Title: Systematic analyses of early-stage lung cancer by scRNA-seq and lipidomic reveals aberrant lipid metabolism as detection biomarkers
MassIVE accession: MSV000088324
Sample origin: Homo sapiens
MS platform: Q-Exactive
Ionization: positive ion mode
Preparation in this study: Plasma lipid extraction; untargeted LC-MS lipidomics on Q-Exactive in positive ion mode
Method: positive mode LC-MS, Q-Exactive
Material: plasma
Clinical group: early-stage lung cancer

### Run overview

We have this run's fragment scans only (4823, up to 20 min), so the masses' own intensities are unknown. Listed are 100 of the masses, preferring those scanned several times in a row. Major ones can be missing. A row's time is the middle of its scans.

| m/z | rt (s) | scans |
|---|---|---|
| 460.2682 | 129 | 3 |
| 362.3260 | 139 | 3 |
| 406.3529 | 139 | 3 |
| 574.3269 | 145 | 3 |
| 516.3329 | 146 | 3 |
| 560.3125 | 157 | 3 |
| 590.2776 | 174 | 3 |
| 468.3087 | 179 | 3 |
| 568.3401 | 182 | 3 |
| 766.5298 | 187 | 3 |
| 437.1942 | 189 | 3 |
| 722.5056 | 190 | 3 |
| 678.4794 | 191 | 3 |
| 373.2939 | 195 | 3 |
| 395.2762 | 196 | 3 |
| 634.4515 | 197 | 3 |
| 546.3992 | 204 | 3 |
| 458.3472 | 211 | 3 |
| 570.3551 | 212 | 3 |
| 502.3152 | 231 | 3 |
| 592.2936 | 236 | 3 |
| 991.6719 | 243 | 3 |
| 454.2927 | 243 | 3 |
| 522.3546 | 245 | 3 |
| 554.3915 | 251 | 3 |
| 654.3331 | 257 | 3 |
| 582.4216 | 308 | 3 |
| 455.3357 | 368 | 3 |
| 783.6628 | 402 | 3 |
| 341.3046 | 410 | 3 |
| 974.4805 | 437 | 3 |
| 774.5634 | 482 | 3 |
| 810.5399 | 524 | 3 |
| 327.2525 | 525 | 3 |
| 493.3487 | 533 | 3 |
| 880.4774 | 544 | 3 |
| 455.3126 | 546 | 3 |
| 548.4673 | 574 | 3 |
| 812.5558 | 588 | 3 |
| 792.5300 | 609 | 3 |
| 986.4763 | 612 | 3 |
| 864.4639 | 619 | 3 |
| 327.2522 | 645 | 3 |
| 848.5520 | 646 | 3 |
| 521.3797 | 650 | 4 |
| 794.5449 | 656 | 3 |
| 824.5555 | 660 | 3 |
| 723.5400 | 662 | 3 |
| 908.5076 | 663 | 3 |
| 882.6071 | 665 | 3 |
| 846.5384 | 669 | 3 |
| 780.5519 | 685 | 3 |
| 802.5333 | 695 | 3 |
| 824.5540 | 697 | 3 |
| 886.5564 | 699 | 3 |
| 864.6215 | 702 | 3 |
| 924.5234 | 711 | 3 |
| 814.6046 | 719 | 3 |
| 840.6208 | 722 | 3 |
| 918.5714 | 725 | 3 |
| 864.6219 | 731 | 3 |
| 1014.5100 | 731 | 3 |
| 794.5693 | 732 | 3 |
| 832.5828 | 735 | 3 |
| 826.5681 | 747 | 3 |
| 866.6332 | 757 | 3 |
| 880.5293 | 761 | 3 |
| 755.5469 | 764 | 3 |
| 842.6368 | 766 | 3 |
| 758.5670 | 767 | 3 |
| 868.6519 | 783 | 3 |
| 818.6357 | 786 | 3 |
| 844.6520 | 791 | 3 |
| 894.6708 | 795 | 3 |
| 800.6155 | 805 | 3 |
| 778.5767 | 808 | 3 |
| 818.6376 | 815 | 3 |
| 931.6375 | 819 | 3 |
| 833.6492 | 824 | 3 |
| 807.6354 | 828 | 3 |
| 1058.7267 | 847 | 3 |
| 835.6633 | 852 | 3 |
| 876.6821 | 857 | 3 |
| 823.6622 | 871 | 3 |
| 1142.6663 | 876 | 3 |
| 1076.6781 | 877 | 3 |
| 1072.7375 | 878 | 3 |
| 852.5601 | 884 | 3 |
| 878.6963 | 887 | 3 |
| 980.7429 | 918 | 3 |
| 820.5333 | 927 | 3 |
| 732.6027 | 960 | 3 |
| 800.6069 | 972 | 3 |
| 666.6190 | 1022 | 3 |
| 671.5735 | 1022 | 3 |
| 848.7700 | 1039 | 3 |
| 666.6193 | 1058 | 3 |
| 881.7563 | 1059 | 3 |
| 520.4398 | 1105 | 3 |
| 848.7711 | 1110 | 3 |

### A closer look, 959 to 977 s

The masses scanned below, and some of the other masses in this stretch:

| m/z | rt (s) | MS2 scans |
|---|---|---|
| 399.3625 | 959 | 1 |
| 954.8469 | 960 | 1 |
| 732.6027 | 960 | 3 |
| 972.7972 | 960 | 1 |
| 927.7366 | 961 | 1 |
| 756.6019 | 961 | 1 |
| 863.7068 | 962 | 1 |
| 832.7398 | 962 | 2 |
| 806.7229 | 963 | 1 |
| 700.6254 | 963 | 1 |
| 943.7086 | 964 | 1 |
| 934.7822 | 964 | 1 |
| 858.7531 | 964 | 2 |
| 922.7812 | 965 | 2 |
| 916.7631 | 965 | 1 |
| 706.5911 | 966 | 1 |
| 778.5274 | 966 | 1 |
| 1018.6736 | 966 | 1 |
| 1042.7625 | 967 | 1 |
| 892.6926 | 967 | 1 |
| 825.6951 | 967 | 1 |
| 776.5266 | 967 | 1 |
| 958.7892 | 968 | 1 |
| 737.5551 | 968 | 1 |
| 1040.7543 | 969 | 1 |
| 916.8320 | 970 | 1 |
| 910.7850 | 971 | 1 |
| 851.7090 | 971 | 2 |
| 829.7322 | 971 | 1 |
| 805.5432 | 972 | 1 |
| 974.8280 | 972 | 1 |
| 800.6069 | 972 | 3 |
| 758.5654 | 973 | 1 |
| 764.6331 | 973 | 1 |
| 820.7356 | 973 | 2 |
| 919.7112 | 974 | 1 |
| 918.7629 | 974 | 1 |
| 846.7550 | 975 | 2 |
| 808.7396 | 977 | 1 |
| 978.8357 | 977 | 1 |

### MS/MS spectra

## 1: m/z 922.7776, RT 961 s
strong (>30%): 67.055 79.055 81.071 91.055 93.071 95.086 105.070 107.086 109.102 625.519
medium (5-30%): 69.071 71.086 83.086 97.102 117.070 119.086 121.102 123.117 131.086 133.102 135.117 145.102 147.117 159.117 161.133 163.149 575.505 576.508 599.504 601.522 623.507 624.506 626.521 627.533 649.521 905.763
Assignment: Tentative composition C59H104NO6+.
Peaks:
905.763 = C59H101O6+
649.521 = C43H69O4+
627.533 = C41H71O4+
625.519 = C41H69O4+
624.506 = C40H66NO4+
623.507 = C41H67O4+
601.522 = C39H69O4+
599.504 = C39H67O4+
575.505 = C37H67O4+
163.149 = C12H19+
161.133 = C12H17+
159.117 = C12H15+
147.117 = C11H15+
145.102 = C11H13+
135.117 = C10H15+
133.102 = C10H13+
131.086 = C10H11+
123.117 = C9H15+
121.102 = C9H13+
119.086 = C9H11+
117.070 = C9H9+
109.102 = C8H13+
107.086 = C8H11+
105.070 = C8H9+
97.102 = C7H13+
95.086 = C7H11+
93.071 = C7H9+
91.055 = C7H7+
83.086 = C6H11+
81.071 = C6H9+
79.055 = C6H7+
71.086 = C5H11+
69.071 = C5H9+
67.055 = C5H7+

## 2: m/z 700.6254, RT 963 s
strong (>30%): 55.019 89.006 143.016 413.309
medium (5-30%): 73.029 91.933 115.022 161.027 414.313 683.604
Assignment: Tentative composition C42H86NO4S+. Confidence 0.58.
Peaks:
683.604 = C42H83O4S+
161.027 = C6H9O3S+
143.016 = C6H7O2S+
115.022 = C5H7OS+
89.006 = C3H5OS+
73.029 = C3H5O2+
55.019 = C3H3O+
Chance of each structure for C42H82O4S [M+NH4]+:
CC(C)CCCCCCCCCCCCCCCOC(=O)CCSCCC(=O)OCCCCCCCCCCCCCCCC(C)C 0.20
octadecyl 3-(3-octadecoxy-3-oxopropyl)sulfanylpropanoate, CCCCCCCCCCCCCCCCCCOC(=O)CCSCCC(=O)OCCCCCCCCCCCCCCCCCC 0.11
CCCCCCCCC(CCCCCCCC)COC(=O)CCSCCC(=O)OCC(CCCCCCCC)CCCCCCCC 0.07
other 0.62

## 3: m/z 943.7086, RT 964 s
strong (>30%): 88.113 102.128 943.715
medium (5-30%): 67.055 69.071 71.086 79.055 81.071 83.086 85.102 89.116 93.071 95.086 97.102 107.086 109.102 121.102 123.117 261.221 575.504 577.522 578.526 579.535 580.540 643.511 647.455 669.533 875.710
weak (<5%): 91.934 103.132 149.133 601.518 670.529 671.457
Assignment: Tentative composition C59H100KO6+. Another ion of the same compound would help confirm this. Some main peaks are unassigned, so the spectrum may be mixed.

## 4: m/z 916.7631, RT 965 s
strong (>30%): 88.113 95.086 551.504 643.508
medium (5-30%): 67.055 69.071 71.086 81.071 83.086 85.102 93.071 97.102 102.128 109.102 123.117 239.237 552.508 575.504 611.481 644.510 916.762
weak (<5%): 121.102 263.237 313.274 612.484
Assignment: Low-mass fragments fit 109.102 C8H13+, 102.128 C6H16N+, 97.102 C7H13+, 95.086 C7H11+, 93.071 C7H9+, 88.113 C5H14N+, 85.102 C6H13+, 83.086 C6H11+, 81.071 C6H9+, 71.086 C5H11+, 69.071 C5H9+, 67.055 C5H7+.

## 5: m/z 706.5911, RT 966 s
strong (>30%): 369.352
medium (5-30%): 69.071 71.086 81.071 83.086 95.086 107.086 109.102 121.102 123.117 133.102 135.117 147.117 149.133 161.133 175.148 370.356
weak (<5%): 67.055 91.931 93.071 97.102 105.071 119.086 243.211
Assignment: Tentative composition C43H80NO6+. The call may need more than this one scan. Confidence 0.54.
Peaks:
369.352 = C27H45+
243.211 = C18H27+
175.148 = C13H19+
161.133 = C12H17+
149.133 = C11H17+
147.117 = C11H15+
135.117 = C10H15+
133.102 = C10H13+
123.117 = C9H15+
121.102 = C9H13+
119.086 = C9H11+
109.102 = C8H13+
107.086 = C8H11+
105.071 = C8H9+
97.102 = C7H13+
95.086 = C7H11+
93.071 = C7H9+
83.086 = C6H11+
81.071 = C6H9+
71.086 = C5H11+
69.071 = C5H9+
67.055 = C5H7+

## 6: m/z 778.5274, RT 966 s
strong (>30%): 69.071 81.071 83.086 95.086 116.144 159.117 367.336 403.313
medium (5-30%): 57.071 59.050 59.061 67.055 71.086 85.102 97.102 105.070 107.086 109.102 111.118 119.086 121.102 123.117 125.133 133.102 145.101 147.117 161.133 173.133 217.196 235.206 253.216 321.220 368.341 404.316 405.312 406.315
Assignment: Low-mass fragments fit 161.133 C12H17+, 133.102 C10H13+, 125.133 C9H17+, 121.102 C9H13+, 116.144 C7H18N+, 111.118 C8H15+, 109.102 C8H13+, 107.086 C8H11+, 105.070 C8H9+, 97.102 C7H13+, 95.086 C7H11+, 85.102 C6H13+, 83.086 C6H11+, 81.071 C6H9+, 71.086 C5H11+, 69.071 C5H9+, 67.055 C5H7+, 59.061 C2H7N2+, 59.050 C3H7O+, 57.071 C4H9+.

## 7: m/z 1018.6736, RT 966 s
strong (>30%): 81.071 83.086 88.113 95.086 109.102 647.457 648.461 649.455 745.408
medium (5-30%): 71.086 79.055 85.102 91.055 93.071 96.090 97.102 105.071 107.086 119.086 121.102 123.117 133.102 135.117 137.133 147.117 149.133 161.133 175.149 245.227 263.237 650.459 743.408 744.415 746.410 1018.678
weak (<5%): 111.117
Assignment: Low-mass fragments fit 135.117 C10H15+, 119.086 C9H11+, 109.102 C8H13+, 107.086 C8H11+, 105.071 C8H9+, 97.102 C7H13+, 95.086 C7H11+, 93.071 C7H9+, 91.055 C7H7+, 88.113 C5H14N+, 85.102 C6H13+, 83.086 C6H11+, 81.071 C6H9+, 79.055 C6H7+, 71.086 C5H11+.

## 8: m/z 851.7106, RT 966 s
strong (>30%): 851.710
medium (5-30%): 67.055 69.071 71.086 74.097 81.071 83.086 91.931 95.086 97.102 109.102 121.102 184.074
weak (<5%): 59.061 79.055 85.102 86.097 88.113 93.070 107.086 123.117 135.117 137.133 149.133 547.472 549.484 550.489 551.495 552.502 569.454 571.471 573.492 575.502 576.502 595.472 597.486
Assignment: Low-mass fragments fit 135.117 C10H15+, 109.102 C8H13+, 107.086 C8H11+, 97.102 C7H13+, 95.086 C7H11+, 93.070 C7H9+, 88.113 C5H14N+, 86.097 C5H12N+, 85.102 C6H13+, 83.086 C6H11+, 81.071 C6H9+, 79.055 C6H7+, 74.097 C4H12N+, 71.086 C5H11+, 69.071 C5H9+, 67.055 C5H7+, 59.061 C2H7N2+.

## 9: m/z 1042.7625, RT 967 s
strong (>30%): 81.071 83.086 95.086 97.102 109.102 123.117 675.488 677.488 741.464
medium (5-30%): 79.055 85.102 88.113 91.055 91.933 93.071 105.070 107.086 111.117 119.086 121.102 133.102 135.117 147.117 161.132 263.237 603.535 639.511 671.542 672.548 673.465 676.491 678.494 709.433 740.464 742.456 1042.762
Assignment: Low-mass fragments fit 133.102 C10H13+, 121.102 C9H13+, 111.117 C8H15+, 109.102 C8H13+, 107.086 C8H11+, 105.070 C8H9+, 97.102 C7H13+, 95.086 C7H11+, 93.071 C7H9+, 91.055 C7H7+, 88.113 C5H14N+, 85.102 C6H13+, 83.086 C6H11+, 81.071 C6H9+, 79.055 C6H7+.

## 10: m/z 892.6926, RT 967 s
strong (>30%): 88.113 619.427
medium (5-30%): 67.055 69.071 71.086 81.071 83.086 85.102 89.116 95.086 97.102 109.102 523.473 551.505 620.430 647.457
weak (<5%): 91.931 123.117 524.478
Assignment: Low-mass fragments fit 109.102 C8H13+, 97.102 C7H13+, 95.086 C7H11+, 88.113 C5H14N+, 85.102 C6H13+, 83.086 C6H11+, 81.071 C6H9+, 71.086 C5H11+, 69.071 C5H9+, 67.055 C5H7+.

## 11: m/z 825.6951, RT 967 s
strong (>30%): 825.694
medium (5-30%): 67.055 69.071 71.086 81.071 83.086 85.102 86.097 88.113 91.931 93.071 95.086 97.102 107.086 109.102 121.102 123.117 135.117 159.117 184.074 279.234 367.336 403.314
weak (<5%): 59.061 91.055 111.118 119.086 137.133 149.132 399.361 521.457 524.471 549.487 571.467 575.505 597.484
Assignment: Low-mass fragments fit 137.133 C10H17+, 123.117 C9H15+, 111.118 C8H15+, 109.102 C8H13+, 97.102 C7H13+, 95.086 C7H11+, 93.071 C7H9+, 91.055 C7H7+, 88.113 C5H14N+, 86.097 C5H12N+, 85.102 C6H13+, 83.086 C6H11+, 81.071 C6H9+, 71.086 C5H11+, 69.071 C5H9+, 67.055 C5H7+, 59.061 C2H7N2+.

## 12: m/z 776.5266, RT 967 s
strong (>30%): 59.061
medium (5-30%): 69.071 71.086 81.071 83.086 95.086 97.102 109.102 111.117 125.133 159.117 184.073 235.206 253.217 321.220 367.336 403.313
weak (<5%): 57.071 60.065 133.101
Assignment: Low-mass fragments fit 125.133 C9H17+, 111.117 C8H15+, 109.102 C8H13+, 97.102 C7H13+, 95.086 C7H11+, 83.086 C6H11+, 81.071 C6H9+, 71.086 C5H11+, 69.071 C5H9+, 59.061 C2H7N2+.

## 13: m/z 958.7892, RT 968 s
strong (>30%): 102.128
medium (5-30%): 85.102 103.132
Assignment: Low-mass fragments fit 102.128 C6H16N+, 85.102 C6H13+.

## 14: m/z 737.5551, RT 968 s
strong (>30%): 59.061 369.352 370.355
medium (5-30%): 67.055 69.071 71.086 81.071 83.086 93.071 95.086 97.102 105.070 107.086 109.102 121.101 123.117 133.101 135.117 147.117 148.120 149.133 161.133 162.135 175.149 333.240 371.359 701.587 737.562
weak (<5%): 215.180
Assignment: Low-mass fragments fit 123.117 C9H15+, 109.102 C8H13+, 105.070 C8H9+, 97.102 C7H13+, 95.086 C7H11+, 93.071 C7H9+, 83.086 C6H11+, 81.071 C6H9+, 71.086 C5H11+, 69.071 C5H9+, 67.055 C5H7+, 59.061 C2H7N2+.

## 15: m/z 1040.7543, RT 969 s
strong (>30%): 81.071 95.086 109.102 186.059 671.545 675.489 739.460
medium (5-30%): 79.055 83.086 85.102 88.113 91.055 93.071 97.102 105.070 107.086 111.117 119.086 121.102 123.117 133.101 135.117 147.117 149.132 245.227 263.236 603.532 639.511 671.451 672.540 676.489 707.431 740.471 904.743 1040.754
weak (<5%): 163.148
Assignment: Low-mass fragments fit 135.117 C10H15+, 119.086 C9H11+, 111.117 C8H15+, 109.102 C8H13+, 107.086 C8H11+, 105.070 C8H9+, 97.102 C7H13+, 95.086 C7H11+, 93.071 C7H9+, 91.055 C7H7+, 88.113 C5H14N+, 85.102 C6H13+, 83.086 C6H11+, 81.071 C6H9+, 79.055 C6H7+.

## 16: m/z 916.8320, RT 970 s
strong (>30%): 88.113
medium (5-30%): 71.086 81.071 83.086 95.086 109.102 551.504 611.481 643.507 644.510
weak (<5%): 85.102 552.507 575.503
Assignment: Low-mass fragments fit 95.086 C7H11+, 88.113 C5H14N+, 83.086 C6H11+, 81.071 C6H9+, 71.086 C5H11+.

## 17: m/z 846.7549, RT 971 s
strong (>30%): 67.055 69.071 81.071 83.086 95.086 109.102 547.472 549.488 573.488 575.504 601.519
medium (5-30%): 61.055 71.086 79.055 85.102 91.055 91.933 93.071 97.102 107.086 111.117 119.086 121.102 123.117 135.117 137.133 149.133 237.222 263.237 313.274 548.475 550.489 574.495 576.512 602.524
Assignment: [M+NH4]+ of TG 50:3, C53H96O6 (rule-based lipid annotation).
Peaks:
601.519 = C39H69O4+
575.504 = C37H67O4+
573.488 = C37H65O4+
549.488 = C35H65O4+
547.472 = C35H63O4+
313.274 = C19H37O3+
263.237 = C18H31O+
237.222 = C16H29O+
149.133 = C11H17+
137.133 = C10H17+
135.117 = C10H15+
123.117 = C9H15+
121.102 = C9H13+
119.086 = C9H11+
111.117 = C8H15+
109.102 = C8H13+
107.086 = C8H11+
97.102 = C7H13+
95.086 = C7H11+
93.071 = C7H9+
91.055 = C7H7+
85.102 = C6H13+
83.086 = C6H11+
81.071 = C6H9+
79.055 = C6H7+
71.086 = C5H11+
69.071 = C5H9+
67.055 = C5H7+

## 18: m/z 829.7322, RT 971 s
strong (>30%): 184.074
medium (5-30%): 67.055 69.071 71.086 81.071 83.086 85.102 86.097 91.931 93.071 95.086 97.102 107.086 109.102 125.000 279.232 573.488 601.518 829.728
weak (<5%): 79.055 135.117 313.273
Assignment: Comes out with scan 17, and together they fit one molecule, C53H96O6, as [M+NH4]+ there and [M+H]+ here. Without that clue: Low-mass fragments fit 109.102 C8H13+, 107.086 C8H11+, 97.102 C7H13+, 95.086 C7H11+, 93.071 C7H9+, 86.097 C5H12N+, 85.102 C6H13+, 83.086 C6H11+, 81.071 C6H9+, 71.086 C5H11+, 69.071 C5H9+, 67.055 C5H7+.

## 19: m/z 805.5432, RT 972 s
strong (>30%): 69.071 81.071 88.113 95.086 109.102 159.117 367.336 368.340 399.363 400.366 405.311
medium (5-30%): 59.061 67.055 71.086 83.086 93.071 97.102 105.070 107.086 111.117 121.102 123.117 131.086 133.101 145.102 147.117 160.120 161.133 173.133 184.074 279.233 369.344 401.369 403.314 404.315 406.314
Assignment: Low-mass fragments fit 145.102 C11H13+, 111.117 C8H15+, 109.102 C8H13+, 107.086 C8H11+, 105.070 C8H9+, 97.102 C7H13+, 95.086 C7H11+, 93.071 C7H9+, 88.113 C5H14N+, 83.086 C6H11+, 81.071 C6H9+, 71.086 C5H11+, 69.071 C5H9+, 67.055 C5H7+, 59.061 C2H7N2+.

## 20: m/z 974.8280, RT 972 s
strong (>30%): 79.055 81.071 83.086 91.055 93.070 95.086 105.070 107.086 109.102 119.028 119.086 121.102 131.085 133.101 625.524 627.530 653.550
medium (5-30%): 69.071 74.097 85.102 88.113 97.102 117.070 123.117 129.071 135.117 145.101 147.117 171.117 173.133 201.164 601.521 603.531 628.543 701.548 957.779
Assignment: Low-mass fragments fit 129.071 C10H9+, 123.117 C9H15+, 121.102 C9H13+, 119.086 C9H11+, 117.070 C9H9+, 109.102 C8H13+, 107.086 C8H11+, 105.070 C8H9+, 97.102 C7H13+, 95.086 C7H11+, 93.070 C7H9+, 91.055 C7H7+, 88.113 C5H14N+, 85.102 C6H13+, 83.086 C6H11+, 81.071 C6H9+, 79.055 C6H7+, 74.097 C4H12N+, 69.071 C5H9+.

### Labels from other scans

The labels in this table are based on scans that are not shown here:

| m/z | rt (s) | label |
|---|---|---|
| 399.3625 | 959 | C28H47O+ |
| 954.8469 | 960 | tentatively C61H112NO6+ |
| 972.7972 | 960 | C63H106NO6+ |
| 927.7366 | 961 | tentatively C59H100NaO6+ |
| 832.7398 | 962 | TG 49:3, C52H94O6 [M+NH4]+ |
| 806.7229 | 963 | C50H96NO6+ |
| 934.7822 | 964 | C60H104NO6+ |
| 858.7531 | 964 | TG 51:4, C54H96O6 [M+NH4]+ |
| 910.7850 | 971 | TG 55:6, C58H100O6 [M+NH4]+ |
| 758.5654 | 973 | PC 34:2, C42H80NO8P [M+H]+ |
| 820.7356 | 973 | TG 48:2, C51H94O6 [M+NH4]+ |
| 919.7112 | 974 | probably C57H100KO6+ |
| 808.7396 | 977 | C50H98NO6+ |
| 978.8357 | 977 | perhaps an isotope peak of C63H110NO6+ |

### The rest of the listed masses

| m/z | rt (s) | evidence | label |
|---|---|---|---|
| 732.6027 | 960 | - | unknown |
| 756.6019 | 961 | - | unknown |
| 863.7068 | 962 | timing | probably [M+Na]+ of the molecule that gives 858.7531 (TG 51:4) |
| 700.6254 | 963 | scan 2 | tentatively C42H86NO4S+ |
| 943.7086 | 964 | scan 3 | tentatively C59H100KO6+ (the spectrum may be mixed) |
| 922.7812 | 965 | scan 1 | tentatively C59H104NO6+ |
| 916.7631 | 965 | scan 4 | unknown |
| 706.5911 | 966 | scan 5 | tentatively C43H80NO6+ |
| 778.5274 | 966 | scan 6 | unknown |
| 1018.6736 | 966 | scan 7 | unknown |
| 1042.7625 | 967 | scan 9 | unknown |
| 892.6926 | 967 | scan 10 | unknown |
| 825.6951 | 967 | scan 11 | unknown |
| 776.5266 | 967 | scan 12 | unknown |
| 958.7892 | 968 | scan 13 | unknown |
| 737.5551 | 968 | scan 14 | unknown |
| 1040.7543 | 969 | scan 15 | unknown |
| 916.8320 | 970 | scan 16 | unknown |
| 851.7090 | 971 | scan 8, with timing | probably [M+Na]+ of the molecule that gives 846.7550 (TG 50:3) |
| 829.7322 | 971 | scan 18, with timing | probably [M+H]+ of the molecule that gives 846.7550 (TG 50:3) |
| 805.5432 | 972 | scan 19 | unknown |
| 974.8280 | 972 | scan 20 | unknown |
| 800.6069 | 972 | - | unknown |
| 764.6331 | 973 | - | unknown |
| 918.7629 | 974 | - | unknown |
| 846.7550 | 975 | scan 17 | TG 50:3, C53H96O6 [M+NH4]+ |

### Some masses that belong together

- At 964 s, 2 masses probably come from one molecule, TG 51:4 (C54H96O6): 858.7531 [M+NH4]+ and 863.7068 [M+Na]+.
- At 975 s, 3 masses probably come from one molecule, TG 50:3 (C53H96O6): 846.7550 [M+NH4]+, 829.7322 [M+H]+ and 851.7090 [M+Na]+.